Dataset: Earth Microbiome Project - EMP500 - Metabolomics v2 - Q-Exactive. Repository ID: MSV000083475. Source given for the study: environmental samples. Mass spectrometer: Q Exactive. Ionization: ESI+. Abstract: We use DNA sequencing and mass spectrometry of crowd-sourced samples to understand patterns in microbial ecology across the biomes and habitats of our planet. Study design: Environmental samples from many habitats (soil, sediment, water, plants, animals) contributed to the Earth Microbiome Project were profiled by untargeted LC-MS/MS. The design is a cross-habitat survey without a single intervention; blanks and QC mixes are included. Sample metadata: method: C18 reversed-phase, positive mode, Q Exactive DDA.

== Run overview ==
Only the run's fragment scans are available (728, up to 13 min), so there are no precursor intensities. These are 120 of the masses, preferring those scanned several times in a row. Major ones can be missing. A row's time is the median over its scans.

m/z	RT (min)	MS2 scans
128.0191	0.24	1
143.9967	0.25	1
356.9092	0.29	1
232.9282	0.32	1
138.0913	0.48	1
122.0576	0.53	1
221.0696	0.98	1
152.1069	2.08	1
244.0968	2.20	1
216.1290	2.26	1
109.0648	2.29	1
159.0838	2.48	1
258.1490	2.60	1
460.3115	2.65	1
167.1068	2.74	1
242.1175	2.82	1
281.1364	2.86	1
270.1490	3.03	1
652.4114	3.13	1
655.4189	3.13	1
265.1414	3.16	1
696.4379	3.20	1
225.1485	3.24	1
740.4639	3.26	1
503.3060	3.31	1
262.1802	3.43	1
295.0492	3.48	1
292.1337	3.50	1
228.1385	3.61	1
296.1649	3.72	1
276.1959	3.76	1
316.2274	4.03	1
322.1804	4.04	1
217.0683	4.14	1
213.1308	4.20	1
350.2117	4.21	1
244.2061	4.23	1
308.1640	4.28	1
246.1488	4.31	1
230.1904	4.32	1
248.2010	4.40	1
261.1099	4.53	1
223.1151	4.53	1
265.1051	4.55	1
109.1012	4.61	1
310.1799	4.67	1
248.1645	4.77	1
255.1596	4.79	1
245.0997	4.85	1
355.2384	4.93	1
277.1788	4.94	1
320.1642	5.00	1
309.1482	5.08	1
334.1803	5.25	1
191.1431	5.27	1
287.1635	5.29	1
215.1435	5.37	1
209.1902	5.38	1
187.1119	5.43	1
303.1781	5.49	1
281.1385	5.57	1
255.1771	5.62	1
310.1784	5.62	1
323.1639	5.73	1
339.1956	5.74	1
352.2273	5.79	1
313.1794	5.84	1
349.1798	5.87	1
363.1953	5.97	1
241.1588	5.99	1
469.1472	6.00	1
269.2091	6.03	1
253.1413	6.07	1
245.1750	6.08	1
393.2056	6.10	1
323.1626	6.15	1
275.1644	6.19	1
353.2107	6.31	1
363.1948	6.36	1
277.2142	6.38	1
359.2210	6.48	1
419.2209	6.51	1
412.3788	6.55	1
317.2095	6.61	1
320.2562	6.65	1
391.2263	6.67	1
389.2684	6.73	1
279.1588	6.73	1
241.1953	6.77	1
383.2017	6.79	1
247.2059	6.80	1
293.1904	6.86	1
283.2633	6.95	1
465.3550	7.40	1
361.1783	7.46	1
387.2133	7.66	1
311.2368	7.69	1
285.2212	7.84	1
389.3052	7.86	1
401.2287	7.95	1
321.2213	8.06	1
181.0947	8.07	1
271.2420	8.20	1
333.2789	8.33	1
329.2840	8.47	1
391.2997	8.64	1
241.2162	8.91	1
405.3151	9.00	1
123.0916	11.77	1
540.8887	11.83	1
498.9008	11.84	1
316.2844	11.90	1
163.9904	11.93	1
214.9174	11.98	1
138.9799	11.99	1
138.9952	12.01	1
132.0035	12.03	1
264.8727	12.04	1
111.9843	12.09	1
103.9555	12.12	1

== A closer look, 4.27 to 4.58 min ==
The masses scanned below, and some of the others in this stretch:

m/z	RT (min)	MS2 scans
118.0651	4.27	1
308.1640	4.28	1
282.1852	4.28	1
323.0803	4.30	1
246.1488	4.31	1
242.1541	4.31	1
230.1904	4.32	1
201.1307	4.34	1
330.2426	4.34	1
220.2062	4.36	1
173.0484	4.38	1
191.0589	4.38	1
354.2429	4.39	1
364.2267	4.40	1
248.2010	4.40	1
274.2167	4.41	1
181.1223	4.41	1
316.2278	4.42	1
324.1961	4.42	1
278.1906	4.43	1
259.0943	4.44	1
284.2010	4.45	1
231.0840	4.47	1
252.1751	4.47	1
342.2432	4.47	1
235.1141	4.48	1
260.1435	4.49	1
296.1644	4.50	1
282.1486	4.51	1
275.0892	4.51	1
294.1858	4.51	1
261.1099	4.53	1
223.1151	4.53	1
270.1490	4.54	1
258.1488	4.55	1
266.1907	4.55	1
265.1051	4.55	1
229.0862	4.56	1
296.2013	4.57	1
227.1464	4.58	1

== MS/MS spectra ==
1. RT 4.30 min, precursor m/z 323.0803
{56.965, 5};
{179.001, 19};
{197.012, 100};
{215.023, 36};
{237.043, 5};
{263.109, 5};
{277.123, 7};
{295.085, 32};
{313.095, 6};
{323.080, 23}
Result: Likely metal adduct ion.

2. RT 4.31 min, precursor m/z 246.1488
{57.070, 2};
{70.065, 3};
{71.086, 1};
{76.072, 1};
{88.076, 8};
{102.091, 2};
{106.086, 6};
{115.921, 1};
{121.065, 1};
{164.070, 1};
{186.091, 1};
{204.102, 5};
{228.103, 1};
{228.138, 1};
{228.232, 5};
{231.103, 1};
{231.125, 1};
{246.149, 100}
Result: Composition C15H20NO2+; not identified further.
Peaks:
  57.070 = C4H9+
  70.065 = C4H8N+
  71.086 = C5H11+
  88.076 = C4H10NO+
  102.091 = C5H12NO+
  106.086 = C4H12NO2+
  121.065 = C8H9O+
  164.070 = C9H10NO2+ (loss of C6H10)
  186.091 = C12H12NO+ (loss of C3H8O)
  204.102 = C12H14NO2+ (loss of C3H6)
  228.138 = C15H18NO+ (loss of H2O)
  231.125 = C14H17NO2+•
  246.149 = C15H20NO2+ (precursor)

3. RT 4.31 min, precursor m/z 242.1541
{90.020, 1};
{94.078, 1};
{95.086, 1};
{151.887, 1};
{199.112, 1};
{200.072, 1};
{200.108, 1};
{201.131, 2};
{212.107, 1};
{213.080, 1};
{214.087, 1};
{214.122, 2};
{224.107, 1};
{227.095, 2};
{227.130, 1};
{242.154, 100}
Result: Ion formula probably C16H20NO+.

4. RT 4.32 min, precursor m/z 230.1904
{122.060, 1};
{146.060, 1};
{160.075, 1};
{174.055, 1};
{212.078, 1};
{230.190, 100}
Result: Composition C16H24N+; not identified further. Another ion of the same compound would help confirm this.

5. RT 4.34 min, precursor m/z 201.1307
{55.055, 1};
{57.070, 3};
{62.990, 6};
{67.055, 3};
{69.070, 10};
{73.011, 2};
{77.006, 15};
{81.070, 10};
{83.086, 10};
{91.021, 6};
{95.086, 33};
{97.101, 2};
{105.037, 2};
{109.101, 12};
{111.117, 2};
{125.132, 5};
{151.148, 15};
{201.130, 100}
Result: Composition C11H21OS+; not identified further.
Peaks:
  55.055 = C4H7+
  57.070 = C4H9+
  62.990 = CH3OS+
  67.055 = C5H7+
  69.070 = C5H9+
  73.011 = C3H5S+
  77.006 = C2H5OS+
  81.070 = C6H9+
  83.086 = C6H11+
  91.021 = C3H7OS+
  95.086 = C7H11+
  97.101 = C7H13+
  105.037 = C4H9OS+ (loss of C7H12)
  109.101 = C8H13+ (loss of C3H8OS)
  111.117 = C8H15+ (loss of C3H6OS)
  125.132 = C9H17+ (loss of C2H4OS)
  151.148 = C11H19+ (loss of H2OS)
  201.130 = C11H21OS+ (precursor)

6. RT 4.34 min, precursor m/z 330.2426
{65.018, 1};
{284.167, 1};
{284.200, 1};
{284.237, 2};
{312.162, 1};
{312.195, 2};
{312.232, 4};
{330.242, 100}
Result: Ion formula probably C21H32NO2+.

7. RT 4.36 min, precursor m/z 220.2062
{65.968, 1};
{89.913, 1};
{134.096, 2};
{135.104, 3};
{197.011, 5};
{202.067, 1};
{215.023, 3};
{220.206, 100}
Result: Ion formula probably C15H26N+.

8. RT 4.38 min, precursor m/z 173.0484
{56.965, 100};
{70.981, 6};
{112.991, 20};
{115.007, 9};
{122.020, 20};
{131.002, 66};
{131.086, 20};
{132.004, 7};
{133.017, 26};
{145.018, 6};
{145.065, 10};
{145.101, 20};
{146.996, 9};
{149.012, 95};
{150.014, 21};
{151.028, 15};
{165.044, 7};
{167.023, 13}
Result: Probably not a sample metabolite as such: calcium adduct ion, CaC6H13O3+.

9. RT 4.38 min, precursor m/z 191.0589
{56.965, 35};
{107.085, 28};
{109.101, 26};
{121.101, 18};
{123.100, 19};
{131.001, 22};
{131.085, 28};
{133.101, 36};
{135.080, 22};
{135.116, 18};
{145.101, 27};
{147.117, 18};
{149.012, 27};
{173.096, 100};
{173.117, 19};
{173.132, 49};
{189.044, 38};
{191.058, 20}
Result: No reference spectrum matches. Formula: undetermined. Losses from the precursor: C3H6 to 149.012.

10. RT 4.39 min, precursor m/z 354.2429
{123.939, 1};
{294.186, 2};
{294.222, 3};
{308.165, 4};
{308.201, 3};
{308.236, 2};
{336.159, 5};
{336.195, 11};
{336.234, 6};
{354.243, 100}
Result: Ion formula probably C23H32NO2+.

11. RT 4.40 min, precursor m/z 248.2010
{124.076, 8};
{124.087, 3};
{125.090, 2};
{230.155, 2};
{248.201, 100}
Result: Tentatively COc1ccc(NCC(C)CCC=C(C)C)cc1 (C16H25NO, [M+H]+).
Ranked candidates for C16H25NO [M+H]+:
  COc1ccc(NCC(C)CCC=C(C)C)cc1 0.60
  CCCCCC=CCCCNc1ccc(O)cc1 0.05
  something else 0.35
Peaks:
  124.076 = C7H10NO+
  248.201 = C16H26NO+ (precursor)

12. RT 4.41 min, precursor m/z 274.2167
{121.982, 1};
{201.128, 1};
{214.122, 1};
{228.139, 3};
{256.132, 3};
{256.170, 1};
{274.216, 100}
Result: Ion formula probably C18H28NO+. Another ion of the same compound would help confirm this.

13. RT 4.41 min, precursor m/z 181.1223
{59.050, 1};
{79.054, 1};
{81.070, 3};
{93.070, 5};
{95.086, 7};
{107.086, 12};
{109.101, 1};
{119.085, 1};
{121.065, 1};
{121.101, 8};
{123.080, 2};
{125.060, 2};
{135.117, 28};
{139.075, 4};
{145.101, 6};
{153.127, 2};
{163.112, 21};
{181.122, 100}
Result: Dihydroactinidiolide, C11H16O2, [M+H]+, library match (level 2). SMILES CC1(C)CCCC2(C)OC(=O)C=C12. Belongs to Organoheterocyclic compounds > Benzofurans.
Peaks:
  59.050 = C3H7O+
  79.054 = C6H7+
  81.070 = C6H9+
  93.070 = C7H9+ (loss of C4H8O2)
  95.086 = C7H11+ (loss of C4H6O2)
  107.086 = C8H11+ (loss of C3H6O2)
  109.101 = C8H13+ (loss of C3H4O2)
  119.085 = C9H11+ (loss of C2H6O2)
  121.065 = C8H9O+ (loss of C3H8O)
  121.101 = C9H13+ (loss of C2H4O2)
  123.080 = C8H11O+ (loss of C3H6O)
  125.060 = C7H9O2+ (loss of C4H8)
  135.117 = C10H15+ (loss of CH2O2)
  139.075 = C8H11O2+ (loss of C3H6)
  145.101 = C11H13+ (loss of 2 H2O)
  153.127 = C10H17O+ (loss of CO)
  163.112 = C11H15O+ (loss of H2O)
  181.122 = C11H17O2+ (precursor)

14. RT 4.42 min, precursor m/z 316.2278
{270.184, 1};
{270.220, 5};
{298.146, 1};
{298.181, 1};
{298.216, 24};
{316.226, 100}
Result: Composition C20H30NO2+; not identified further.
Peaks:
  298.216 = C20H28NO+ (loss of H2O)
  316.226 = C20H30NO2+ (precursor)

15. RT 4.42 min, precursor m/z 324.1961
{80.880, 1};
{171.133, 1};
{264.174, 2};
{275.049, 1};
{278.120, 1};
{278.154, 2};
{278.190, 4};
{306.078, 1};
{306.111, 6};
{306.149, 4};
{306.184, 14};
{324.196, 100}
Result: Ion formula probably C21H26NO2+.

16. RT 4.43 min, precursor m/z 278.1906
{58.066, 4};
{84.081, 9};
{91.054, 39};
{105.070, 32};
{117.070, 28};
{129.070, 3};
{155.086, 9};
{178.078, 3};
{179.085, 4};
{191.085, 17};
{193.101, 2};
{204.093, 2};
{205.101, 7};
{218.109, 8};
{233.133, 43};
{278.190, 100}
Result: Amitriptyline, C20H23N, [M+H]+, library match (level 2). SMILES CN(C)CCC=C1c2ccccc2CCc2ccccc21. Compound class: Dibenzocycloheptenes.
Peaks:
  58.066 = C3H8N+ dimethyliminium
  84.081 = C5H10N+
  91.054 = C7H7+ benzyl/tropylium
  105.070 = C8H9+
  117.070 = C9H9+
  129.070 = C10H9+
  155.086 = C12H11+
  179.085 = C14H11+ (loss of C6H13N)
  191.085 = C15H11+ (loss of C5H13N)
  193.101 = C15H13+ (loss of C5H11N)
  205.101 = C16H13+ (*C=C1c2ccccc2CCc2ccccc21)
  218.109 = C17H14+•
  233.133 = C18H17+ (loss of C2H7N)
  278.190 = C20H24N+ (precursor)

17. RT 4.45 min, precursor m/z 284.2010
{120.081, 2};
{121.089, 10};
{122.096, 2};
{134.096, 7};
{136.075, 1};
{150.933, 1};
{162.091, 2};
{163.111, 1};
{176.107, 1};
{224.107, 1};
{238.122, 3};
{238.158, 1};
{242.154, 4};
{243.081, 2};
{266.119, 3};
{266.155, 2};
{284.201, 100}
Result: C19H26NO+; most likely C19H25NO as [M+H]+. No structure assigned.
Ranked candidates for C19H25NO [M+H]+:
  N,N-dimethyl-4-(5-phenoxypentyl)aniline, CN(C)c1ccc(CCCCCOc2ccccc2)cc1 0.12
  3-(N,4-dimethylanilino)-2,2-dimethyl-1-phenylpropan-1-ol, Cc1ccc(N(C)CC(C)(C)C(O)c2ccccc2)cc1 0.03
  something else 0.85
Peaks:
  120.081 = C8H10N+
  121.089 = C8H11N+•
  122.096 = C8H12N+
  134.096 = C9H12N+
  136.075 = C8H10NO+
  162.091 = C10H12NO+
  163.111 = C11H15O+
  176.107 = C11H14NO+
  238.158 = C17H20N+ (loss of C2H6O)
  242.154 = C16H20NO+ (loss of C3H6)
  284.201 = C19H26NO+ (precursor)

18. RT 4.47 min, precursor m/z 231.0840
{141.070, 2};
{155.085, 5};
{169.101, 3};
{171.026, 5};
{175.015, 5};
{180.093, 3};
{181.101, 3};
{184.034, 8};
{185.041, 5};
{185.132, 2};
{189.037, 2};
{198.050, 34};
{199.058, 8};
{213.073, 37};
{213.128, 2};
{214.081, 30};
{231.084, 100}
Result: C14H15OS+; most likely C14H14OS as [M+H]+. No structure assigned.
Peaks:
  141.070 = C11H9+ (loss of C3H6OS)
  155.085 = C12H11+ (loss of C2H4OS)
  169.101 = C13H13+ (loss of CH2OS)
  171.026 = C11H7S+ (loss of C3H8O)
  181.101 = C14H13+ (loss of H2OS)
  184.034 = C12H8S+•
  185.041 = C12H9S+ (loss of C2H6O)
  189.037 = C11H9OS+ (loss of C3H6)
  198.050 = C13H10S+•
  199.058 = C13H11S+ (loss of CH4O)
  213.073 = C14H13S+ (loss of H2O)
  214.081 = C14H14S+•
  231.084 = C14H15OS+ (precursor)

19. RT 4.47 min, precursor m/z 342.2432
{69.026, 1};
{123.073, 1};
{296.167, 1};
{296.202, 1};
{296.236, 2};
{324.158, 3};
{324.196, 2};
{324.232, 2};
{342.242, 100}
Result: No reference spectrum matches. Formula: undetermined. Losses from the precursor: H2O to 324.232, C2H6O to 296.202.

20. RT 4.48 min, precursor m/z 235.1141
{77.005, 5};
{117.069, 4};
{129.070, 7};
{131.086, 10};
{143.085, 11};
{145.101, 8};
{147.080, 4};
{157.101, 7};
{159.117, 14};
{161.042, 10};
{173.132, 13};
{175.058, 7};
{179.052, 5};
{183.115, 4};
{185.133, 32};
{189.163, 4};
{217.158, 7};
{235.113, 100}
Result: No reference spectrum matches. Formula: undetermined. Losses from the precursor: C4H8 to 179.052. Small ions: 173.132 C13H17+, 159.117 C12H15+, 157.101 C12H13+, 145.101 C11H13+, 143.085 C11H11+, 131.086 C10H11+, 129.070 C10H9+, 117.069 C9H9+.

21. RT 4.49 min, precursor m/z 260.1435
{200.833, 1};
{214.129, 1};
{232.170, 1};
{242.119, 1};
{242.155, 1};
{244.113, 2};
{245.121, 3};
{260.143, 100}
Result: Ion formula probably C19H18N+.
Peaks:
  244.113 = C18H14N+ (loss of CH4)
  245.121 = C18H15N+•
  260.143 = C19H18N+ (precursor)

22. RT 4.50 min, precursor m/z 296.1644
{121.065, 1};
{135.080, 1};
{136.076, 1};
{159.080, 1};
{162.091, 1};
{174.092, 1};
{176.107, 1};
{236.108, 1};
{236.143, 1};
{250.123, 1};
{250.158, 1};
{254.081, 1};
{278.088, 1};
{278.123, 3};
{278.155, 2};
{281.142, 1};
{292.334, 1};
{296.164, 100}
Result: Composition C19H22NO2+; not identified further.
Ranked candidates for C19H21NO2 [M+H]+:
  CC12C=CC(=O)C=C1C1(C)C=C(C#N)C(=O)C(C)(C)C1CC2 0.17
  CC1=CC2(C)CCC3C(C)C(=O)C(C#N)=CC3(C)C2=CC1=O 0.05
  CC1C(=O)CCC2(C)C3=CC(=O)CCC3(C#CC#N)CCC12 0.05
  CC12C=C(C#N)C(=O)C=C1C1(C)C=CC(=O)C(C)(C)C1CC2 0.03
  something else 0.70
Peaks:
  121.065 = C8H9O+
  135.080 = C9H11O+
  136.076 = C8H10NO+
  159.080 = C11H11O+
  162.091 = C10H12NO+
  174.092 = C11H12NO+
  176.107 = C11H14NO+
  236.143 = C17H18N+ (loss of C2H4O2)
  250.123 = C17H16NO+ (loss of C2H6O)
  278.155 = C19H20NO+ (loss of H2O)
  281.142 = C18H19NO2+•
  296.164 = C19H22NO2+ (precursor)

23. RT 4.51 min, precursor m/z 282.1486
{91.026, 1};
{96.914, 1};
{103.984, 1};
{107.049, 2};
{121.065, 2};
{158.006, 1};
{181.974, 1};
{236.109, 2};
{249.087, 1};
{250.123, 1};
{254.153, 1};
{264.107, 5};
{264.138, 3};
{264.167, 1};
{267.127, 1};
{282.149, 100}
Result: Ion formula probably C18H20NO2+. This scan alone may not settle the call.

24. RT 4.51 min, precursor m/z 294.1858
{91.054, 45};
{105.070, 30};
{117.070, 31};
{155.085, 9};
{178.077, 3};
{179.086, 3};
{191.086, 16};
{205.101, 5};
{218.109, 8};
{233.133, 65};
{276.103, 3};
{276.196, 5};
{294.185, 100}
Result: Composition C20H24NO+; not identified further. Likely class: Dibenzocycloheptenes.
Peaks:
  91.054 = C7H7+
  105.070 = C8H9+
  117.070 = C9H9+
  155.085 = C12H11+
  179.086 = C14H11+
  191.086 = C15H11+
  205.101 = C16H13+ (loss of C4H11NO)
  218.109 = C17H14+•
  233.133 = C18H17+ (loss of C2H7NO)
  294.185 = C20H24NO+ (precursor)

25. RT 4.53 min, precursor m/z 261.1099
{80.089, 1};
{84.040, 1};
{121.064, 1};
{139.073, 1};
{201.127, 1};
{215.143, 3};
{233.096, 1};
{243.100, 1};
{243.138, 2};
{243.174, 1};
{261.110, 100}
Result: Ion formula probably C13H18NaO4+.

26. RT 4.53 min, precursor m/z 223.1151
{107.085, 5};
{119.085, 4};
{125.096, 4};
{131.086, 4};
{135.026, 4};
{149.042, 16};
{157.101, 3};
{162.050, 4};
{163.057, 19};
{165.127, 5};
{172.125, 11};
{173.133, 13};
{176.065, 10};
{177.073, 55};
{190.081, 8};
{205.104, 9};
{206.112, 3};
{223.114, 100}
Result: Composition C13H19OS+; not identified further.
Peaks:
  107.085 = C8H11+
  119.085 = C9H11+
  125.096 = C8H13O+ (loss of C5H6S)
  131.086 = C10H11+ (loss of C3H8OS)
  135.026 = C8H7S+ (loss of C5H12O)
  149.042 = C9H9S+ (loss of C4H10O)
  157.101 = C12H13+
  163.057 = C10H11S+ (loss of C3H8O)
  165.127 = C11H17O+ (loss of C2H2S)
  172.125 = C13H16+•
  173.133 = C13H17+ (loss of H2OS)
  176.065 = C11H12S+•
  177.073 = C11H13S+ (loss of C2H6O)
  190.081 = C12H14S+•
  205.104 = C13H17S+ (loss of H2O)
  223.114 = C13H19OS+ (precursor)

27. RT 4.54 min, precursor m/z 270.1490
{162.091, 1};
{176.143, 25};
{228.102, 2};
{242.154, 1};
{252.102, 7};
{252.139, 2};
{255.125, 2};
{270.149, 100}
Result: Composition C17H20NO2+; not identified further.

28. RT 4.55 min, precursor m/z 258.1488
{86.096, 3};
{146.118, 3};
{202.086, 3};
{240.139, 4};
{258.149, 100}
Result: C16H20NO2+; most likely C16H19NO2 as [M+H]+. No structure assigned.
Ranked candidates for C16H19NO2 [M+H]+:
  Cc1cc2c3c(c1C)C(=O)C(=O)N3C(C)(C)CC2C 0.47
  CCc1cc2c3c(c1)C(C)CC(C)(C)N3C(=O)C2=O 0.11
  5-benzoyl-1-butyl-2,3-dihydropyridin-4-one, CCCCN1C=C(C(=O)c2ccccc2)C(=O)CC1 0.06
  something else 0.36
Peaks:
  86.096 = C5H12N+
  202.086 = C12H12NO2+ (loss of C4H8)
  240.139 = C16H18NO+ (loss of H2O)
  258.149 = C16H20NO2+ (precursor)

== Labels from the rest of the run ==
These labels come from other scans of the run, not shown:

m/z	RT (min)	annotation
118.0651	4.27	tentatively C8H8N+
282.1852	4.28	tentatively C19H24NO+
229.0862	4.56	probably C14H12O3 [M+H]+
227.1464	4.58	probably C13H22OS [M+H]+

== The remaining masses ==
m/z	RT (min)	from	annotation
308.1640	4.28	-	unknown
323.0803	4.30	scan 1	probably a metal adduct ion
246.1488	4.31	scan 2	C15H20NO2+
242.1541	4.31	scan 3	tentatively C16H20NO+
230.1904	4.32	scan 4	probably C16H24N+
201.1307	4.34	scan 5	C11H21OS+
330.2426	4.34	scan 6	tentatively C21H32NO2+
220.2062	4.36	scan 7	tentatively C15H26N+
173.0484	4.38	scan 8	probably a calcium adduct ion
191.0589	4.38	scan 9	unknown
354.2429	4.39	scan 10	tentatively C23H32NO2+
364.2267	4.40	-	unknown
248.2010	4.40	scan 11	tentatively COc1ccc(NCC(C)CCC=C(C)C)cc1, C16H25NO [M+H]+
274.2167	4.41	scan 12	tentatively C18H28NO+
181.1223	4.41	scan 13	putatively Dihydroactinidiolide, C11H16O2 [M+H]+
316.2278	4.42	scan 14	C20H30NO2+
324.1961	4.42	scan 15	tentatively C21H26NO2+
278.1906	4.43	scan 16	putatively Amitriptyline, C20H23N [M+H]+
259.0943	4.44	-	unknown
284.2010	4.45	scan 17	probably C19H25NO [M+H]+
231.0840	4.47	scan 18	probably C14H14OS [M+H]+
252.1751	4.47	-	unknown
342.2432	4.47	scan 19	unknown
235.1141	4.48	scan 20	unknown
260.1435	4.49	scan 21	tentatively C19H18N+
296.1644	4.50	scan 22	C19H22NO2+
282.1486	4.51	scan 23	tentatively C18H20NO2+
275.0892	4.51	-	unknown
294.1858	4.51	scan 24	C20H24NO+
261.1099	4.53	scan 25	tentatively C13H18NaO4+
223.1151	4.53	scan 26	C13H19OS+
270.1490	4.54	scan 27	probably C17H20NO2+
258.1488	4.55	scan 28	probably C16H19NO2 [M+H]+
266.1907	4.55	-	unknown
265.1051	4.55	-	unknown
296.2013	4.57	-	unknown